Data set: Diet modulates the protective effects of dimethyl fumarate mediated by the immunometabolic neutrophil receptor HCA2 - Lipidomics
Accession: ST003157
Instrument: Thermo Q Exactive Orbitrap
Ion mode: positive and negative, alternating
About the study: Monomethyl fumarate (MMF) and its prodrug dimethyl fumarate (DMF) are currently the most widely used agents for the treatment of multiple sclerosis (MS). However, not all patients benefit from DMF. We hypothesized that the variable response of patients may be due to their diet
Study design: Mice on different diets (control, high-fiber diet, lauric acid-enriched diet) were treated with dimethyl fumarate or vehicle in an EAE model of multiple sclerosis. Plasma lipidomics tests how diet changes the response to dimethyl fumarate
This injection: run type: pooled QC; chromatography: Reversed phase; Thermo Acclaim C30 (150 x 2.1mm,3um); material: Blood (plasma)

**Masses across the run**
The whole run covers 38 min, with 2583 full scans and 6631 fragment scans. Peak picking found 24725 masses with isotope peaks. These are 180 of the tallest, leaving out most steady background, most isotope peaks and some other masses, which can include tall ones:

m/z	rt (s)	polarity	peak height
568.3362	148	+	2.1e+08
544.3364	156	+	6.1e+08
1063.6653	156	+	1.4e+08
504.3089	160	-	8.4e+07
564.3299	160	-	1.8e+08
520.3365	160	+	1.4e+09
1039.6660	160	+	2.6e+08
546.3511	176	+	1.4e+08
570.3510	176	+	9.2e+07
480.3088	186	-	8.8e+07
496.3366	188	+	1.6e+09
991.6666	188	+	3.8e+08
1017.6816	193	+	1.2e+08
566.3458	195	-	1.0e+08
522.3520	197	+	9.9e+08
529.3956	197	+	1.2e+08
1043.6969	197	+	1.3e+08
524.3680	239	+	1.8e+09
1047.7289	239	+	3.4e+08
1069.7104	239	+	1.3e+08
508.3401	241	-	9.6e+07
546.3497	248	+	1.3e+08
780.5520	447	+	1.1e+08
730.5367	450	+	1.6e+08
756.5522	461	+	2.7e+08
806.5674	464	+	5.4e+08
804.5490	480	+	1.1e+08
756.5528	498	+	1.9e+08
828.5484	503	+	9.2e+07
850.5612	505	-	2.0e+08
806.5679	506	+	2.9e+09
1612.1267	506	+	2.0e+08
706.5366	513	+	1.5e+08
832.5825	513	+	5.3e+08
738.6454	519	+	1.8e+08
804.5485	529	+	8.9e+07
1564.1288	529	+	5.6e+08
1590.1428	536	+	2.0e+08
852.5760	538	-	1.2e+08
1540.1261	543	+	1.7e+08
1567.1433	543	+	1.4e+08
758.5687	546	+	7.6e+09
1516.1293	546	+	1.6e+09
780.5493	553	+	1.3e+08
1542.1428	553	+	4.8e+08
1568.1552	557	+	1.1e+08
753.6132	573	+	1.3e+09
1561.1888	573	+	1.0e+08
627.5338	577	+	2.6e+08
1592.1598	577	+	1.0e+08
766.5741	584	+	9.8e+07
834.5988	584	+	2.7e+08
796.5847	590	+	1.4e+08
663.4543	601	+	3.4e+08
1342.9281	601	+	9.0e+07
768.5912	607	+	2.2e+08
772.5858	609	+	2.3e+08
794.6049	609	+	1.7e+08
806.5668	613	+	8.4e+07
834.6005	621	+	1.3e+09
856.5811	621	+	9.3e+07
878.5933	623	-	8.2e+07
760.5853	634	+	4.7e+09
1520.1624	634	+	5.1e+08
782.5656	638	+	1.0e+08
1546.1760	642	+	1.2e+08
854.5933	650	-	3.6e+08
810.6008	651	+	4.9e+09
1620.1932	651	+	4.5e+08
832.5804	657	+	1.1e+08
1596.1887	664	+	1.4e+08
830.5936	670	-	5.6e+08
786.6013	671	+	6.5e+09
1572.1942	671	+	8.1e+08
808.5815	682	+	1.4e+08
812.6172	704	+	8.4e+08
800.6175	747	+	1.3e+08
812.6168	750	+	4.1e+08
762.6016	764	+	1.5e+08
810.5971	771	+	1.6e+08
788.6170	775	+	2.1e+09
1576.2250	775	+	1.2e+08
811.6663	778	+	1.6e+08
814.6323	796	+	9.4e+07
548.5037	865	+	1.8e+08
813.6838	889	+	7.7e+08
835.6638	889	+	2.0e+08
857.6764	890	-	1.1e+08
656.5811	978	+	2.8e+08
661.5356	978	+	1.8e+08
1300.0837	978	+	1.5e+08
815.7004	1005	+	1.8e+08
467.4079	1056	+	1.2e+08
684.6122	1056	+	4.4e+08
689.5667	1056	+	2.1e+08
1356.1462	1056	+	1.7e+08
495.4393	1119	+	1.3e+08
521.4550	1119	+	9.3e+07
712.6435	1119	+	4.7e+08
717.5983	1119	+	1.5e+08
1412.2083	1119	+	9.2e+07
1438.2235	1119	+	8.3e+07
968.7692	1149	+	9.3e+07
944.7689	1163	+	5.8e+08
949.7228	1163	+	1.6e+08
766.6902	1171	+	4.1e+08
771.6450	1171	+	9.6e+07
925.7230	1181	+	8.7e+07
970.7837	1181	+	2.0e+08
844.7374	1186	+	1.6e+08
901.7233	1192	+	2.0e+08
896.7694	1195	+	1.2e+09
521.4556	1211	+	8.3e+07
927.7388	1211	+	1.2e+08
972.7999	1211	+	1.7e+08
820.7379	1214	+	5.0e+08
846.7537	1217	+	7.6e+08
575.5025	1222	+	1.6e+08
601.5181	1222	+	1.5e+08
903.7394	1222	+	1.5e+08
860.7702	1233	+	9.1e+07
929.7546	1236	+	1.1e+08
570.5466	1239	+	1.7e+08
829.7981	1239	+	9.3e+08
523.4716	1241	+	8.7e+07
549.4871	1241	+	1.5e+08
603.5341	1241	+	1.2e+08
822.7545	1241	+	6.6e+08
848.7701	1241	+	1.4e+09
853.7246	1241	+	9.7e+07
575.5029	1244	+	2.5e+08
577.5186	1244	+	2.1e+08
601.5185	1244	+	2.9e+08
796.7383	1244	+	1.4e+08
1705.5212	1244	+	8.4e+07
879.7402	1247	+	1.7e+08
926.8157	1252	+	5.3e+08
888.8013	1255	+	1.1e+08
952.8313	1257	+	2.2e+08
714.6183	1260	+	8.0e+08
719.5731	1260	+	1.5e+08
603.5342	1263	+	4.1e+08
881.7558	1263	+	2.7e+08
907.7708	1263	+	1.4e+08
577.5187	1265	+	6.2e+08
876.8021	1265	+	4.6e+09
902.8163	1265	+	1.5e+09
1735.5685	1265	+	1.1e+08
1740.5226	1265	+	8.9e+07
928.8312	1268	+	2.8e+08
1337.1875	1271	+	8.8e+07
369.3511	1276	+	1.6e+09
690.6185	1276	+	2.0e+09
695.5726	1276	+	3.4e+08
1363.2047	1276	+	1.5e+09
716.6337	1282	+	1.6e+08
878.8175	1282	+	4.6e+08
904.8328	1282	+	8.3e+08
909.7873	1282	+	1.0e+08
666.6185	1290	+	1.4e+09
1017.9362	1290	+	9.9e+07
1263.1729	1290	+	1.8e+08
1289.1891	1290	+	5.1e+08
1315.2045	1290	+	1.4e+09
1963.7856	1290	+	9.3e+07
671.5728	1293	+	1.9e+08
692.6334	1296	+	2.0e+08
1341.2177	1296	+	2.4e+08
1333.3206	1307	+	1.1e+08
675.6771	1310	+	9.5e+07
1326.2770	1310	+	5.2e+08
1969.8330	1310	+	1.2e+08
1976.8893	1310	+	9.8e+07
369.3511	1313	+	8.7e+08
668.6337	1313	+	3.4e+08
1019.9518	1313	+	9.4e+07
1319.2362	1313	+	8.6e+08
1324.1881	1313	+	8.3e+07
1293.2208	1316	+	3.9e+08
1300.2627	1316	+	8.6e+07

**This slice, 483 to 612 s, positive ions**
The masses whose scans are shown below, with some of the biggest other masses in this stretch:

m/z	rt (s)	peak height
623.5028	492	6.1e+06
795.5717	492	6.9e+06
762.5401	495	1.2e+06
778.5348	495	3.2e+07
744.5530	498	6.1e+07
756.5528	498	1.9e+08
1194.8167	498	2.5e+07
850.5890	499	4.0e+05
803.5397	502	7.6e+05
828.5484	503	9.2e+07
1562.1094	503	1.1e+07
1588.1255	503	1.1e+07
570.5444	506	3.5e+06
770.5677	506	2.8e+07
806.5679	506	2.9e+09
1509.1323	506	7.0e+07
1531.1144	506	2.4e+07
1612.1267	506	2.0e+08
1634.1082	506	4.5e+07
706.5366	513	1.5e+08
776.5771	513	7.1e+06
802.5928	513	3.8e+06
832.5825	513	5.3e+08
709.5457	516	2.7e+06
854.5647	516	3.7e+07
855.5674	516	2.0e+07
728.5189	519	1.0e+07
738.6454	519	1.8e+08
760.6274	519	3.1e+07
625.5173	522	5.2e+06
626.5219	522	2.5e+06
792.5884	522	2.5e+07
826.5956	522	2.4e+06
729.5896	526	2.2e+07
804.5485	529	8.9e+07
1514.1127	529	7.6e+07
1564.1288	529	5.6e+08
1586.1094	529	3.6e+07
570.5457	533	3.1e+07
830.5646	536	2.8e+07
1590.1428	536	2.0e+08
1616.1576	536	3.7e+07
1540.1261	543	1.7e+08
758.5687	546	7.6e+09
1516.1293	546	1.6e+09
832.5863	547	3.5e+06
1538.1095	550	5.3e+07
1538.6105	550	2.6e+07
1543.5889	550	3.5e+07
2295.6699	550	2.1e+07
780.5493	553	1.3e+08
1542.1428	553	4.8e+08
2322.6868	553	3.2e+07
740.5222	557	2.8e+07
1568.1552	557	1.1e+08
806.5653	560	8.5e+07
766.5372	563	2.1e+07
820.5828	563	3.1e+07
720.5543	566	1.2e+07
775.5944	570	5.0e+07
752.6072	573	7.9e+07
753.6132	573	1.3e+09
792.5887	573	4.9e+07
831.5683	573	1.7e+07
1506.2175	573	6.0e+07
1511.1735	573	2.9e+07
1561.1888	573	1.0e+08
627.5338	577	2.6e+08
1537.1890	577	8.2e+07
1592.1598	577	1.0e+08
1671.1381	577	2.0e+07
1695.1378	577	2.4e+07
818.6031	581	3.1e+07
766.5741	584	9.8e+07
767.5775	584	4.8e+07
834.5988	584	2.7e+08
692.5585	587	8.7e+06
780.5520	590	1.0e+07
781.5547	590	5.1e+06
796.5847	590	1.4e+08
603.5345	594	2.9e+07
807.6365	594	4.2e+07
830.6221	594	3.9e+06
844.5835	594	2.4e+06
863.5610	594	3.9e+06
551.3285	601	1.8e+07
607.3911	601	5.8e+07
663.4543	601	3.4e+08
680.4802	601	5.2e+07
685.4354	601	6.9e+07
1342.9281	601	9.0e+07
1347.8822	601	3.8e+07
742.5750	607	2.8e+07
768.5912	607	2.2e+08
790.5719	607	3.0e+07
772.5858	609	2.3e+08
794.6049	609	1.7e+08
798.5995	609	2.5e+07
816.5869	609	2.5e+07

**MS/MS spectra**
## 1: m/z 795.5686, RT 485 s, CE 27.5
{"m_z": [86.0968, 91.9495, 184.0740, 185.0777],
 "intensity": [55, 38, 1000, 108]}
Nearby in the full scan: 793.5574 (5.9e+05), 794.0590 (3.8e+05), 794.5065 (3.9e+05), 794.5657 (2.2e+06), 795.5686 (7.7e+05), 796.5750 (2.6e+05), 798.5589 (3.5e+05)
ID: Tentative composition C45H81NO8P+.

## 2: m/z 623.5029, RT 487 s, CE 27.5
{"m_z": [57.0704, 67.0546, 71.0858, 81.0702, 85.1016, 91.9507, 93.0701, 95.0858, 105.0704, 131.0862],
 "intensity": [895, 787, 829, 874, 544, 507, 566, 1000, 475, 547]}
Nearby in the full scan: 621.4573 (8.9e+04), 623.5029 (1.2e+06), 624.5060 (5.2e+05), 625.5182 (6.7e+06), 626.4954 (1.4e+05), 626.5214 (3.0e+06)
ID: Tentative composition C41H67O4+.
Assigned peaks: 131.0862 = C10H11+ | 105.0704 = C8H9+ | 95.0858 = C7H11+ | 93.0701 = C7H9+ | 85.1016 = C6H13+ | 81.0702 = C6H9+ | 71.0858 = C5H11+ | 67.0546 = C5H7+ | 57.0704 = C4H9+

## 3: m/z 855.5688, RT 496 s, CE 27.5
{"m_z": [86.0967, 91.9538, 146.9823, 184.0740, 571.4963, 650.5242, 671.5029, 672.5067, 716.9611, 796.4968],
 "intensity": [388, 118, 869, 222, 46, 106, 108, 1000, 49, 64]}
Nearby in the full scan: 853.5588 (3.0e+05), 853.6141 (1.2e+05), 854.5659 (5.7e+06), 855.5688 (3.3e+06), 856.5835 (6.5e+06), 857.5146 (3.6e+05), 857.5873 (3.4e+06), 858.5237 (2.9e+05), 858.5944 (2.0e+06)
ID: Probably PC 40:7, C48H82NO8P, as [M+Na]+. The selected precursor is its M+1 isotope peak. (p = 0.79)

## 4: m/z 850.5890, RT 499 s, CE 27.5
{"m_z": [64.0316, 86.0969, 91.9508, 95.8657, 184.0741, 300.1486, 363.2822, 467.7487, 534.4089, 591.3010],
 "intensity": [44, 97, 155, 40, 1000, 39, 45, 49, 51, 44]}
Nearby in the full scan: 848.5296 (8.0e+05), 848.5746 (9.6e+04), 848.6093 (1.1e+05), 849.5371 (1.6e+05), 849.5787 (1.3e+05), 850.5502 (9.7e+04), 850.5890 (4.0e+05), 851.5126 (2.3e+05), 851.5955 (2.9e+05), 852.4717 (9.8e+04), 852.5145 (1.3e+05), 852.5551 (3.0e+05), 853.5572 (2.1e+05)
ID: C48H85NO9P+; most likely C48H84NO9P as [M+H]+. No structure assigned. This scan alone may not settle the call. (p = 0.78).
Assigned peaks: 534.4089 = C32H57NO3P+ | 184.0741 = C5H15NO4P+ | 86.0969 = C5H12N+

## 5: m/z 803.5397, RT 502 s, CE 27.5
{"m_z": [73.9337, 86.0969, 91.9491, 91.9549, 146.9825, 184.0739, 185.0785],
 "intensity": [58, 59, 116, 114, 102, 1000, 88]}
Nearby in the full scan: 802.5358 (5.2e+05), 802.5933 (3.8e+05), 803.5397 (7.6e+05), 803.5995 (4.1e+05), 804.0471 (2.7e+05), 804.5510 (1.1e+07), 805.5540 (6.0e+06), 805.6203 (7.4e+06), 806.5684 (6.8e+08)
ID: Tentative composition C44H78NNaO8P+. The selected precursor is its M+1 isotope peak. (p = 0.81)

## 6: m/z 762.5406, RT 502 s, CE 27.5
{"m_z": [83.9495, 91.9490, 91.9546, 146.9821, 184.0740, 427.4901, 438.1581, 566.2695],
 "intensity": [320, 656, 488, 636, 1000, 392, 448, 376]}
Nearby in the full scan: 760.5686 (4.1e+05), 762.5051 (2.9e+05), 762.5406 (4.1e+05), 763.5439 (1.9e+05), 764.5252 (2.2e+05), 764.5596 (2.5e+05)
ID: A weak lead: PC 36:5, C44H78NO8P, [M+H-H2O]+. Much of the strong signal is not assigned to this ion.

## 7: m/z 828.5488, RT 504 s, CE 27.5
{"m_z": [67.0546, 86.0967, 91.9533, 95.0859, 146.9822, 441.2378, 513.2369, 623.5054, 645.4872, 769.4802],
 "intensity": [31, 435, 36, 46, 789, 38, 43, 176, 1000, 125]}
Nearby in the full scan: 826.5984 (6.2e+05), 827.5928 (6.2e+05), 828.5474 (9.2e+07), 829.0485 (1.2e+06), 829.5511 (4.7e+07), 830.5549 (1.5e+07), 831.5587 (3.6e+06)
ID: C46H80NNaO8P+; most likely C46H80NO8P as [M+Na]+. No structure assigned. (p = 0.88). Class: Glycerophospholipids.
Assigned peaks: 769.4802 = C43H71NaO8P+ (loss of C3H9N) | 513.2369 = C27H39NaO6P+ | 146.9822 = C2H5NaO4P+ | 95.0859 = C7H11+ | 86.0967 = C5H12N+

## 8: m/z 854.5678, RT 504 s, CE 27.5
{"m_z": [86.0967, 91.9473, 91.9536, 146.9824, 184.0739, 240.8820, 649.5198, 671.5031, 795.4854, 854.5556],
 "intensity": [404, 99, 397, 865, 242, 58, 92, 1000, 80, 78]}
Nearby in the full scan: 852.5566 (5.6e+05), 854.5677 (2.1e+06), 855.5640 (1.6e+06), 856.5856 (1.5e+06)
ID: C48H82NNaO8P+; most likely C48H82NO8P as [M+Na]+. No structure assigned. (p = 0.74).
Assigned peaks: 146.9824 = C2H5NaO4P+ | 86.0967 = C5H12N+

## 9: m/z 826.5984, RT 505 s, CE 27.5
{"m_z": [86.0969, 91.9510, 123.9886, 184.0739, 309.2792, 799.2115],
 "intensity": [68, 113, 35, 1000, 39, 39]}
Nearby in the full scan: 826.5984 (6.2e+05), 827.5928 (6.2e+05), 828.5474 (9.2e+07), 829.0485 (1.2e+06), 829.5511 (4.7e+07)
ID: Probably PC 38:4;O, C46H84NO9P, as [M+H]+. This scan alone may not settle the call. (p = 0.73).
Assigned peaks: 184.0739 = C5H15NO4P+ | 86.0969 = C5H12N+

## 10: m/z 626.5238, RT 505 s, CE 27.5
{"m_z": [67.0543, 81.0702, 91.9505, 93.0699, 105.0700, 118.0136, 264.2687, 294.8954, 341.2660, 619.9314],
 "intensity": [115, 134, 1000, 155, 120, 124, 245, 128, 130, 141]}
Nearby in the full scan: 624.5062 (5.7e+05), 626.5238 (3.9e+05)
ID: Composition C41H69O4+; not identified further. The selected precursor is its M+1 isotope peak.

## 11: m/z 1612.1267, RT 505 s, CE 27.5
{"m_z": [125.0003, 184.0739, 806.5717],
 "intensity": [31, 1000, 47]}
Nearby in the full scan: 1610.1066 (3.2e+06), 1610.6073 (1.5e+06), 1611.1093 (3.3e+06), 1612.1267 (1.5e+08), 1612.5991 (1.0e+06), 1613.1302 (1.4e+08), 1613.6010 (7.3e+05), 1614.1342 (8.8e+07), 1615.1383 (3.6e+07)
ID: Probably PC 38:6, C46H80NO8P, as [2M+H]+. Another ion of the same compound would help confirm this. (p = 0.73).
Assigned peaks: 184.0739 = C5H15NO4P+

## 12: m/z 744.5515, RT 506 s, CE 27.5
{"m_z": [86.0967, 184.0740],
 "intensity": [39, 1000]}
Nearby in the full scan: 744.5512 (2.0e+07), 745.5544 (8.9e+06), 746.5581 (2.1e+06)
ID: C41H79NO8P+; most likely C41H78NO8P as [M+H]+. No structure assigned. (p = 0.89). Class: Glycerophospholipids.
Assigned peaks: 184.0740 = C5H15NO4P+

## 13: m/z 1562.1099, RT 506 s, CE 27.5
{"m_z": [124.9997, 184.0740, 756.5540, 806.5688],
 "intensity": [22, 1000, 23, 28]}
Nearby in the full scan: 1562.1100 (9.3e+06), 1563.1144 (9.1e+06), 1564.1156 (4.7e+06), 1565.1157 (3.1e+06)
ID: Tentative composition C86H160N2NaO16P2+.

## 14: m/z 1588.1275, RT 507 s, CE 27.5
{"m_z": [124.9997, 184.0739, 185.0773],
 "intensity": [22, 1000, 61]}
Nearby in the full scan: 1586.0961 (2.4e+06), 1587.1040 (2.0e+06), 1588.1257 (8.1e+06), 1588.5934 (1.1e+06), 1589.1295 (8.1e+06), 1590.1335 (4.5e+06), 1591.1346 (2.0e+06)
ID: Tentative composition C90H161N2O16P2+.
Assigned peaks: 184.0739 = C5H15NO4P+

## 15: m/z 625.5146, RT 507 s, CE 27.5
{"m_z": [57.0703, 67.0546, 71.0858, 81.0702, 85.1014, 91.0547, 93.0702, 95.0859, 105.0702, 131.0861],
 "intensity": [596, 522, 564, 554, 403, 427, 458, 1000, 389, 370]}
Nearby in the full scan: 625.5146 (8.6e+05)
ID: C41H69O4+; most likely C41H70O5 as [M+H-H2O]+. No structure assigned. (p = 0.87). Class: Glycerolipids.
Assigned peaks: 131.0861 = C10H11+ | 105.0702 = C8H9+ | 95.0859 = C7H11+ | 93.0702 = C7H9+ | 91.0547 = C7H7+ | 85.1014 = C6H13+ | 81.0702 = C6H9+ | 71.0858 = C5H11+ | 67.0546 = C5H7+ | 57.0703 = C4H9+

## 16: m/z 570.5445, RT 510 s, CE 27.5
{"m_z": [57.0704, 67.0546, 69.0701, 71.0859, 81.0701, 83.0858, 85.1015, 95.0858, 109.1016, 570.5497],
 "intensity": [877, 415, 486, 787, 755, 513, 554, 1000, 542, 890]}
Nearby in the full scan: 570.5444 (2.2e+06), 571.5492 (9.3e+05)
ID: Ranked ion formulas (unconfirmed): C35H72NO4+ 0.84. Assuming C35H72NO4+: fragment formulas: 109.1016 C8H13+, 95.0858 C7H11+, 85.1015 C6H13+, 83.0858 C6H11+, 81.0701 C6H9+, 71.0859 C5H11+, 69.0701 C5H9+, 67.0546 C5H7+, 57.0704 C4H9+.

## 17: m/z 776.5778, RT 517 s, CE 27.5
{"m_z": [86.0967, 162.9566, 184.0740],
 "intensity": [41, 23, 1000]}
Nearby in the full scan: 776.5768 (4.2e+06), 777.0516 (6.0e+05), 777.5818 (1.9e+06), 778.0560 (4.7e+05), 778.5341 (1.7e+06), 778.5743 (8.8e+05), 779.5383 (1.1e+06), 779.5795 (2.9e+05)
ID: Probably PC 34:1;O, C42H82NO9P, as [M+H]+. (p = 0.74).
Assigned peaks: 184.0740 = C5H15NO4P+ | 86.0967 = C5H12N+

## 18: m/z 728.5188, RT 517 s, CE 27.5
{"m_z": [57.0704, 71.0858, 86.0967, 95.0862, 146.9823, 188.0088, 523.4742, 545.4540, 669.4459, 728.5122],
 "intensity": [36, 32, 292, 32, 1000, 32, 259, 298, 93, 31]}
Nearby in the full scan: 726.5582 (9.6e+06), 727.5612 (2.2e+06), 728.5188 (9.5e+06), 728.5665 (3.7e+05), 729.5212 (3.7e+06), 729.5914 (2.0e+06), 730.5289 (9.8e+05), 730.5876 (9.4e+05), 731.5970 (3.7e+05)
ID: C38H76NNaO8P+; most likely C38H76NO8P as [M+Na]+. No structure assigned. (p = 0.92). Class: Glycerophospholipids.
Assigned peaks: 669.4459 = C35H67NaO8P+ (loss of C3H9N) | 146.9823 = C2H5NaO4P+ | 86.0967 = C5H12N+

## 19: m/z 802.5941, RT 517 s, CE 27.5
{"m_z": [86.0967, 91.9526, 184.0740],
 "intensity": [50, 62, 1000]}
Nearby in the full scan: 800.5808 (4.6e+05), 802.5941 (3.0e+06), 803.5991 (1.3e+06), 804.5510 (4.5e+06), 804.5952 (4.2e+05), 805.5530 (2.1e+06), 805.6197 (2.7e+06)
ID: Probably PC 36:2;O, C44H84NO9P, as [M+H]+. This scan alone may not settle the call. (p = 0.86).
Assigned peaks: 184.0740 = C5H15NO4P+ | 86.0967 = C5H12N+

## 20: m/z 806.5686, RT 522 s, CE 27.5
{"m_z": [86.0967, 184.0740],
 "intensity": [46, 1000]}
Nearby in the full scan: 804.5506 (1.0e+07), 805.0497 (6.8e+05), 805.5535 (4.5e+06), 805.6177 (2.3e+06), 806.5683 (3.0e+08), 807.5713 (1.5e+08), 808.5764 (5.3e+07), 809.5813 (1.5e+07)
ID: This mass peaks at the same time as that of scan 11, and together they fit one molecule, C46H80NO8P, as [2M+H]+ there and [M+H]+ here. [M+H]+ of PC 38:6, C46H80NO8P. (p = 0.96).
Assigned peaks: 184.0740 = C5H15NO4P+ | 86.0967 = C5H12N+

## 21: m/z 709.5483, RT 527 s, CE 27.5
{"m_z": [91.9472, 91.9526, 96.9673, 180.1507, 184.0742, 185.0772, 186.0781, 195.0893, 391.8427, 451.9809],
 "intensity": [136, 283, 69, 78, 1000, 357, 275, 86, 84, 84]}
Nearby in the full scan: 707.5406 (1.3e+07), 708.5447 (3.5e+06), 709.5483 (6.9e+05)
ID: Ranked ion formulas (unconfirmed): C37H78N2O8P+ 0.10.

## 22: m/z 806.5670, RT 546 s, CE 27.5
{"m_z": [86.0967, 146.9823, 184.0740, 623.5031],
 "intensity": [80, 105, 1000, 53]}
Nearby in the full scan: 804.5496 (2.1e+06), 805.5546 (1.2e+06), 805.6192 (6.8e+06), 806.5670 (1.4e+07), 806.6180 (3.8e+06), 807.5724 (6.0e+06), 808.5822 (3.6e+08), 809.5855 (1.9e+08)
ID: [M+H]+ of PC 38:6, C46H80NO8P. (p = 0.95).
Assigned peaks: 184.0740 = C5H15NO4P+ | 86.0967 = C5H12N+

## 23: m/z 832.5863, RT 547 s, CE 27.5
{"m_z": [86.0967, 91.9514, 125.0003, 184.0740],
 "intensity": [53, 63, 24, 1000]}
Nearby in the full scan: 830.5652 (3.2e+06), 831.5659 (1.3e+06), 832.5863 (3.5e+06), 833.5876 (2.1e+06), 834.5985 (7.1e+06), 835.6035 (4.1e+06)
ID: Level 3: PC 40:7 | C48H82NO8P | [M+H]+. Only the total of carbons and double bonds is known.
Assigned peaks: 184.0740 = C5H15NO4P+ | 86.0967 = C5H12N+

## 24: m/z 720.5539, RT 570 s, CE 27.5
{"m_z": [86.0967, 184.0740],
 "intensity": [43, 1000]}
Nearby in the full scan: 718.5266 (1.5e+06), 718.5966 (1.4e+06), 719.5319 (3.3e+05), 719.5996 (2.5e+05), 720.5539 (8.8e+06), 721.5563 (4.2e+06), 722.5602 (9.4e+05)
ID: Lipid: PC 31:0 (C39H78NO8P, [M+H]+).
Assigned peaks: 184.0740 = C5H15NO4P+ | 86.0967 = C5H12N+

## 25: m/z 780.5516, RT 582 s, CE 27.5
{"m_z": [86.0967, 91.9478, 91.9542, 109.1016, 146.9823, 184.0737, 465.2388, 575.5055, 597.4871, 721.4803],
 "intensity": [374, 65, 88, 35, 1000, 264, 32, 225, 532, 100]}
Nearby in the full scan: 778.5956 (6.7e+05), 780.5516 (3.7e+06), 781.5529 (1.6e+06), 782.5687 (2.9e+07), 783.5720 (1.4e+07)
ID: C42H80NNaO8P+; most likely C42H80NO8P as [M+Na]+. No structure assigned. (p = 0.98). Class: Glycerophospholipids.
Assigned peaks: 721.4803 = C39H71NaO8P+ (loss of C3H9N) | 146.9823 = C2H5NaO4P+ | 86.0967 = C5H12N+

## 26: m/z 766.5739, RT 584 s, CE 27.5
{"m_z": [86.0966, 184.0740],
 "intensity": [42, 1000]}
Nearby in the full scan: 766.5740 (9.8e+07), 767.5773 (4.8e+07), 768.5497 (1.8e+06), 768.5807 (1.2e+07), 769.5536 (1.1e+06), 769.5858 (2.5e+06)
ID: Composition C44H81NO7P+; not identified further. (p = 1.00). Class: Glycerophospholipids.
Assigned peaks: 184.0740 = C5H15NO4P+ | 86.0966 = C5H12N+

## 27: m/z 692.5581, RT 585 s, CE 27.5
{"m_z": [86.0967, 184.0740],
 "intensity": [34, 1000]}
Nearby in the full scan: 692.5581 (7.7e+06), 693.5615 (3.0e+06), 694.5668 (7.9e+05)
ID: [M+H]+ of PC O-30:0, C38H78NO7P. (p = 0.96).
Assigned peaks: 184.0740 = C5H15NO4P+

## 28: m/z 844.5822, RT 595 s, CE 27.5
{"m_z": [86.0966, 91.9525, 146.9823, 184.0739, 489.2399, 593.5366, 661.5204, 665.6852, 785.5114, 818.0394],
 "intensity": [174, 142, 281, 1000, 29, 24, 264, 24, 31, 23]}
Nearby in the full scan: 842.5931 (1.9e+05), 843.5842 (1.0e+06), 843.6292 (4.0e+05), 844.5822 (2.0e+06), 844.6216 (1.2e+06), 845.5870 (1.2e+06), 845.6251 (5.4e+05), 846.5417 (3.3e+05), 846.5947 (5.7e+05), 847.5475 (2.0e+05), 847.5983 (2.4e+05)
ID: Tentative composition C49H83NO8P+.
Assigned peaks: 184.0739 = C5H15NO4P+ | 86.0966 = C5H12N+

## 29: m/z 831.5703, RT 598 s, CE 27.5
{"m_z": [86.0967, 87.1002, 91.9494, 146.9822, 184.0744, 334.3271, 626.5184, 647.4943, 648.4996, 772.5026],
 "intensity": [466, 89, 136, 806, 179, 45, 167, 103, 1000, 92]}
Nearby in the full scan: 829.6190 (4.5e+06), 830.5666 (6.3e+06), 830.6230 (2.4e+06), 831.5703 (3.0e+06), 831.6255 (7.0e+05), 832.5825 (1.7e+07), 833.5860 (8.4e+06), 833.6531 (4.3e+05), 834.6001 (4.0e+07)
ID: Probably PC 38:5, C46H82NO8P, as [M+Na]+. The selected precursor is its M+1 isotope peak. (p = 0.84)

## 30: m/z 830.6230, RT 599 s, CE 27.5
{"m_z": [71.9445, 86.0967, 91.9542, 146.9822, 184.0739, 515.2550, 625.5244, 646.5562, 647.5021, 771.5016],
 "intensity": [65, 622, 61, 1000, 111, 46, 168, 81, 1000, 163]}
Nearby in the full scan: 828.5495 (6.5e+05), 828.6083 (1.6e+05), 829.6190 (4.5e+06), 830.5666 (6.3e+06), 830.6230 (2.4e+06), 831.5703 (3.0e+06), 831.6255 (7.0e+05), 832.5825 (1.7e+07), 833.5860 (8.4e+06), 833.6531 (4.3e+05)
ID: [M+Na]+ of SM 42:5;O2, C47H87N2O6P. The selected precursor is its M+1 isotope peak. (p = 0.90) The spectrum may be mixed.

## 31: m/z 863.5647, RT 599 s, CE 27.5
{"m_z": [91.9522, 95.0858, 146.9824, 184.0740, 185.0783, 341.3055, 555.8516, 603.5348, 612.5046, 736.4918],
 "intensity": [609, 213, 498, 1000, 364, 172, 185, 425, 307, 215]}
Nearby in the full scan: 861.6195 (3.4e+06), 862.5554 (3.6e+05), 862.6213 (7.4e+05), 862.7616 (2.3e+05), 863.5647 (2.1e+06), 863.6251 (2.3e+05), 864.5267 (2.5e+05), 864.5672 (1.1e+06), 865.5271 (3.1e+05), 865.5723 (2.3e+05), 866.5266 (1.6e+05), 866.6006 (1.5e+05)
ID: By mass alone: 95.0858 C7H11+.

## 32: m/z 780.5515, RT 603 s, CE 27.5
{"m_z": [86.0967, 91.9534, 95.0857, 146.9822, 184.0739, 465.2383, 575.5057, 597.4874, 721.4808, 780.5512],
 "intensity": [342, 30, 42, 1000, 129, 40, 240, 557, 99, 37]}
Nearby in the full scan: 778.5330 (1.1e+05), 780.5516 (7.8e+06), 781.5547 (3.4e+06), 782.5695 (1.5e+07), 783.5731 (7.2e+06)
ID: C42H80NNaO8P+; most likely C42H80NO8P as [M+Na]+. No structure assigned. (p = 0.98). Class: Glycerophospholipids.
Assigned peaks: 780.5512 = C42H80NNaO8P+ (precursor) | 721.4808 = C39H71NaO8P+ (loss of C3H9N) | 465.2383 = C23H39NaO6P+ | 146.9822 = C2H5NaO4P+ | 95.0857 = C7H11+ | 86.0967 = C5H12N+

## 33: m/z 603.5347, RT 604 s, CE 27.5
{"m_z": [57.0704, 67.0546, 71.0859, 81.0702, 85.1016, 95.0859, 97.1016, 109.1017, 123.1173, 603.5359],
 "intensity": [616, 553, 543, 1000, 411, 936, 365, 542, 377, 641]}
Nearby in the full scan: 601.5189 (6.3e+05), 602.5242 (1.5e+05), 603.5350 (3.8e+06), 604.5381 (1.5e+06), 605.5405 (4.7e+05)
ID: C39H71O4+; most likely C39H72O5 as [M+H-H2O]+. No structure assigned. (p = 0.89). Class: Glycerolipids.
Assigned peaks: 603.5359 = C39H71O4+ (precursor) | 123.1173 = C9H15+ | 109.1017 = C8H13+ | 97.1016 = C7H13+ | 95.0859 = C7H11+ | 85.1016 = C6H13+ | 81.0702 = C6H9+ | 71.0859 = C5H11+ | 67.0546 = C5H7+ | 57.0704 = C4H9+

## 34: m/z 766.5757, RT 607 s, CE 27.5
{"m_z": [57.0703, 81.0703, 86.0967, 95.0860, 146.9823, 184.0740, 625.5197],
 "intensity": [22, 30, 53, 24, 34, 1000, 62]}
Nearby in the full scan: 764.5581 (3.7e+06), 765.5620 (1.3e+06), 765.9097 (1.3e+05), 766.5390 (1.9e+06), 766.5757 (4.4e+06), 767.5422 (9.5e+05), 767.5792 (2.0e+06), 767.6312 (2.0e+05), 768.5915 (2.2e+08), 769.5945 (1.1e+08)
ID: Composition C44H81NO7P+; not identified further. (p = 1.00).
Assigned peaks: 184.0740 = C5H15NO4P+ | 86.0967 = C5H12N+

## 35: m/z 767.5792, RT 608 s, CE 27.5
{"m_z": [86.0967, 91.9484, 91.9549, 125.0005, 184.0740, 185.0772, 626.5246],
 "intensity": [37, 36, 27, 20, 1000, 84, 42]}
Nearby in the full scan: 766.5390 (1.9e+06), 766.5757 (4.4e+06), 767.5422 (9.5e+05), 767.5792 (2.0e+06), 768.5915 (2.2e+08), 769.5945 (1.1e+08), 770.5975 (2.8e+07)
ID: Composition C44H81NO7P+; not identified further. (p = 0.98) Class: Glycerophospholipids. The selected precursor is its M+1 isotope peak.

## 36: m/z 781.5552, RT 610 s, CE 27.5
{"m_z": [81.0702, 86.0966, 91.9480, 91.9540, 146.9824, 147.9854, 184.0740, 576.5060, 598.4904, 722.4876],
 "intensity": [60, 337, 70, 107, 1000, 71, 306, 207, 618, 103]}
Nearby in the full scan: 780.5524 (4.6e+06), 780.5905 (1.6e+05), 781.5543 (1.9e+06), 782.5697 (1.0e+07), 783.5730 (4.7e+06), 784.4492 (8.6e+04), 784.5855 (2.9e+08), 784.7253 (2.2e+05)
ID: Probably PC 34:2, C42H80NO8P, as [M+Na]+. The selected precursor is its M+1 isotope peak. (p = 0.85)

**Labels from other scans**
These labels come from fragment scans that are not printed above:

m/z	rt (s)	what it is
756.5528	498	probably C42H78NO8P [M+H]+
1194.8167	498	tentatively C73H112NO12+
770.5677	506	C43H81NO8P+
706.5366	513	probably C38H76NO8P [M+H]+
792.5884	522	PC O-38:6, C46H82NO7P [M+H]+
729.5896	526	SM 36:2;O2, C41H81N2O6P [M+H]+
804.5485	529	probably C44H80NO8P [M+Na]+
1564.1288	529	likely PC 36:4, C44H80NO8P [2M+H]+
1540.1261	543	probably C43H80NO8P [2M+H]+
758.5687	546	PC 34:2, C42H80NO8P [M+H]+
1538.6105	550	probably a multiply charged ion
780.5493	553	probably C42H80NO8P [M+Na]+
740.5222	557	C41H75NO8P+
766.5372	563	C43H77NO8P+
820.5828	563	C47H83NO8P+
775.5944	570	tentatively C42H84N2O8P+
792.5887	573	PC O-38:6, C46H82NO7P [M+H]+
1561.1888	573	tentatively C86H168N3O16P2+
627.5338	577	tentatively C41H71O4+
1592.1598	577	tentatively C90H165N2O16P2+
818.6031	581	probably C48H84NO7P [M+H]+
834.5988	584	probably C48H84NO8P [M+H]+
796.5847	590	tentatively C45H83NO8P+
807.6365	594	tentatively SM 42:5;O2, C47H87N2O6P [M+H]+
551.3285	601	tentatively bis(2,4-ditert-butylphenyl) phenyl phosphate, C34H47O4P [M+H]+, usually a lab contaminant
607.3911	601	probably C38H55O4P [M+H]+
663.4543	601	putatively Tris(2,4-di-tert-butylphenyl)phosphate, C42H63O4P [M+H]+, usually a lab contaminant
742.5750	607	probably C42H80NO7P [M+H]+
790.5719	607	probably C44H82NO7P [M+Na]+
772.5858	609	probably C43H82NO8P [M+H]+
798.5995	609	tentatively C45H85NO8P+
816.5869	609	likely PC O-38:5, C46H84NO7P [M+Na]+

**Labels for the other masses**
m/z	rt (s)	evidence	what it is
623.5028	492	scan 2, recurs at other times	tentatively C41H67O4+ (perhaps background, or a peak's tail)
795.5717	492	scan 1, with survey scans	probably an isotope peak of 794.5679
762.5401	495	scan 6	tentatively PC 36:5, C44H78NO8P [M+H-H2O]+ (the spectrum may be mixed)
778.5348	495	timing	probably [M+Na]+ of the molecule that gives 756.5528 (C42H78NO8P)
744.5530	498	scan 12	probably C41H78NO8P [M+H]+
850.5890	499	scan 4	probably C48H84NO9P [M+H]+
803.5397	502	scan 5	perhaps an isotope peak of C44H78NNaO8P+
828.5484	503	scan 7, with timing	probably [M+Na]+ of the molecule that gives 806.5679 (PC 38:6)
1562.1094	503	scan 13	tentatively C86H160N2NaO16P2+
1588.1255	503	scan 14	tentatively C90H161N2O16P2+
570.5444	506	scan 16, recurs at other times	unassigned (perhaps background, or a peak's tail)
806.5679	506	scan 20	PC 38:6, C46H80NO8P [M+H]+
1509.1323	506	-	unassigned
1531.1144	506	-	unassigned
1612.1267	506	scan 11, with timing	probably [2M+H]+ of the molecule that gives 806.5679 (PC 38:6)
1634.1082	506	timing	probably [2M+Na]+ of the molecule that gives 806.5679 (PC 38:6)
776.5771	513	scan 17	likely PC 34:1;O, C42H82NO9P [M+H]+
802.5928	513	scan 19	likely PC 36:2;O, C44H84NO9P [M+H]+
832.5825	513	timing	probably [M+H]+ of the molecule that gives 854.5647 (C48H82NO8P)
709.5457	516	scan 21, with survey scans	probably an isotope peak of 706.5366
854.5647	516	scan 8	probably C48H82NO8P [M+Na]+
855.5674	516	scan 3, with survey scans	probably an isotope peak of 854.5647
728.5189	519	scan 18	probably C38H76NO8P [M+Na]+
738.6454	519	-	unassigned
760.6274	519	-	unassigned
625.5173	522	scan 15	probably C41H70O5 [M+H-H2O]+
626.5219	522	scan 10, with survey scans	probably an isotope peak of 625.5173
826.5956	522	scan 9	likely PC 38:4;O, C46H84NO9P [M+H]+
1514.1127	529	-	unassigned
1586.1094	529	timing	probably [2M+Na]+ of the molecule that gives 1564.1288 (likely PC 36:4)
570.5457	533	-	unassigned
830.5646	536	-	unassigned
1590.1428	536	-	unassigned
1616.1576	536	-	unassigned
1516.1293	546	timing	probably [2M+H]+ of the molecule that gives 758.5687 (PC 34:2)
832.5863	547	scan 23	PC 40:7, C48H82NO8P [M+H]+
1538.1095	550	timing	probably [2M+Na]+ of the molecule that gives 758.5687 (PC 34:2)
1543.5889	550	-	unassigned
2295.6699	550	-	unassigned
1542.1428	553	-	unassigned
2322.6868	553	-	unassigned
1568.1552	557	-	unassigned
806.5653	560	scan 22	PC 38:6, C46H80NO8P [M+H]+
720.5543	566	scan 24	PC 31:0, C39H78NO8P [M+H]+
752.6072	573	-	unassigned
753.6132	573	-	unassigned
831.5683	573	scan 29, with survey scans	probably an isotope peak of 830.5651
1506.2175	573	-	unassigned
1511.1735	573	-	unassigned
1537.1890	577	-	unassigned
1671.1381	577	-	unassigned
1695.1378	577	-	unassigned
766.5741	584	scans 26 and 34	C44H81NO7P+
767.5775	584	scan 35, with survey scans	probably an isotope peak of 766.5741
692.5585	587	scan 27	PC O-30:0, C38H78NO7P [M+H]+
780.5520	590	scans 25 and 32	probably C42H80NO8P [M+Na]+
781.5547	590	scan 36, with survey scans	probably an isotope peak of 780.5520
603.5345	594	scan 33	probably C39H72O5 [M+H-H2O]+
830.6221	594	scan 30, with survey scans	probably an isotope peak of 829.6183
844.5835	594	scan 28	tentatively C49H83NO8P+
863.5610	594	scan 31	unassigned
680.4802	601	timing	probably [M+NH4]+ of the molecule that gives 663.4543 (putatively Tris(2,4-di-tert-butylphenyl)phosphate), usually a lab contaminant
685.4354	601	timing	probably [M+Na]+ of the molecule that gives 663.4543 (putatively Tris(2,4-di-tert-butylphenyl)phosphate), usually a lab contaminant
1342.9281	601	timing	probably [2M+NH4]+ of the molecule that gives 663.4543 (putatively Tris(2,4-di-tert-butylphenyl)phosphate), usually a lab contaminant
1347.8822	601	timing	probably [2M+Na]+ of the molecule that gives 663.4543 (putatively Tris(2,4-di-tert-butylphenyl)phosphate), usually a lab contaminant
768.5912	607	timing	probably [M+H]+ of the molecule that gives 790.5719 (C44H82NO7P)
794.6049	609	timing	probably [M+H]+ of the molecule that gives 816.5869 (likely PC O-38:5)

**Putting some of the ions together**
- At 498 s, 2 masses probably come from one molecule, C42H78NO8P: 756.5528 [M+H]+ and 778.5348 [M+Na]+.
- At 506 s, 4 masses probably come from one molecule, PC 38:6 (C46H80NO8P): 806.5679 [M+H]+, 828.5484 [M+Na]+, 1612.1267 [2M+H]+ and 1634.1082 [2M+Na]+.
- At 516 s, 2 masses probably come from one molecule, C48H82NO8P: 854.5647 [M+Na]+ and 832.5825 [M+H]+.
- At 529 s, 2 masses probably come from one molecule, likely PC 36:4 (C44H80NO8P): 1564.1288 [2M+H]+ and 1586.1094 [2M+Na]+.
- At 546 s, 3 masses probably come from one molecule, PC 34:2 (C42H80NO8P): 758.5687 [M+H]+, 1516.1293 [2M+H]+ and 1538.1095 [2M+Na]+.
- At 601 s, 5 masses probably come from one molecule, putatively Tris(2,4-di-tert-butylphenyl)phosphate (C42H63O4P), usually a lab contaminant: 663.4543 [M+H]+, 685.4354 [M+Na]+, 680.4802 [M+NH4]+, 1347.8822 [2M+Na]+ and 1342.9281 [2M+NH4]+.
- At 607 s, 2 masses probably come from one molecule, C44H82NO7P: 790.5719 [M+Na]+ and 768.5912 [M+H]+.
- At 609 s, 2 masses probably come from one molecule, likely PC O-38:5 (C46H84NO7P): 816.5869 [M+Na]+ and 794.6049 [M+H]+.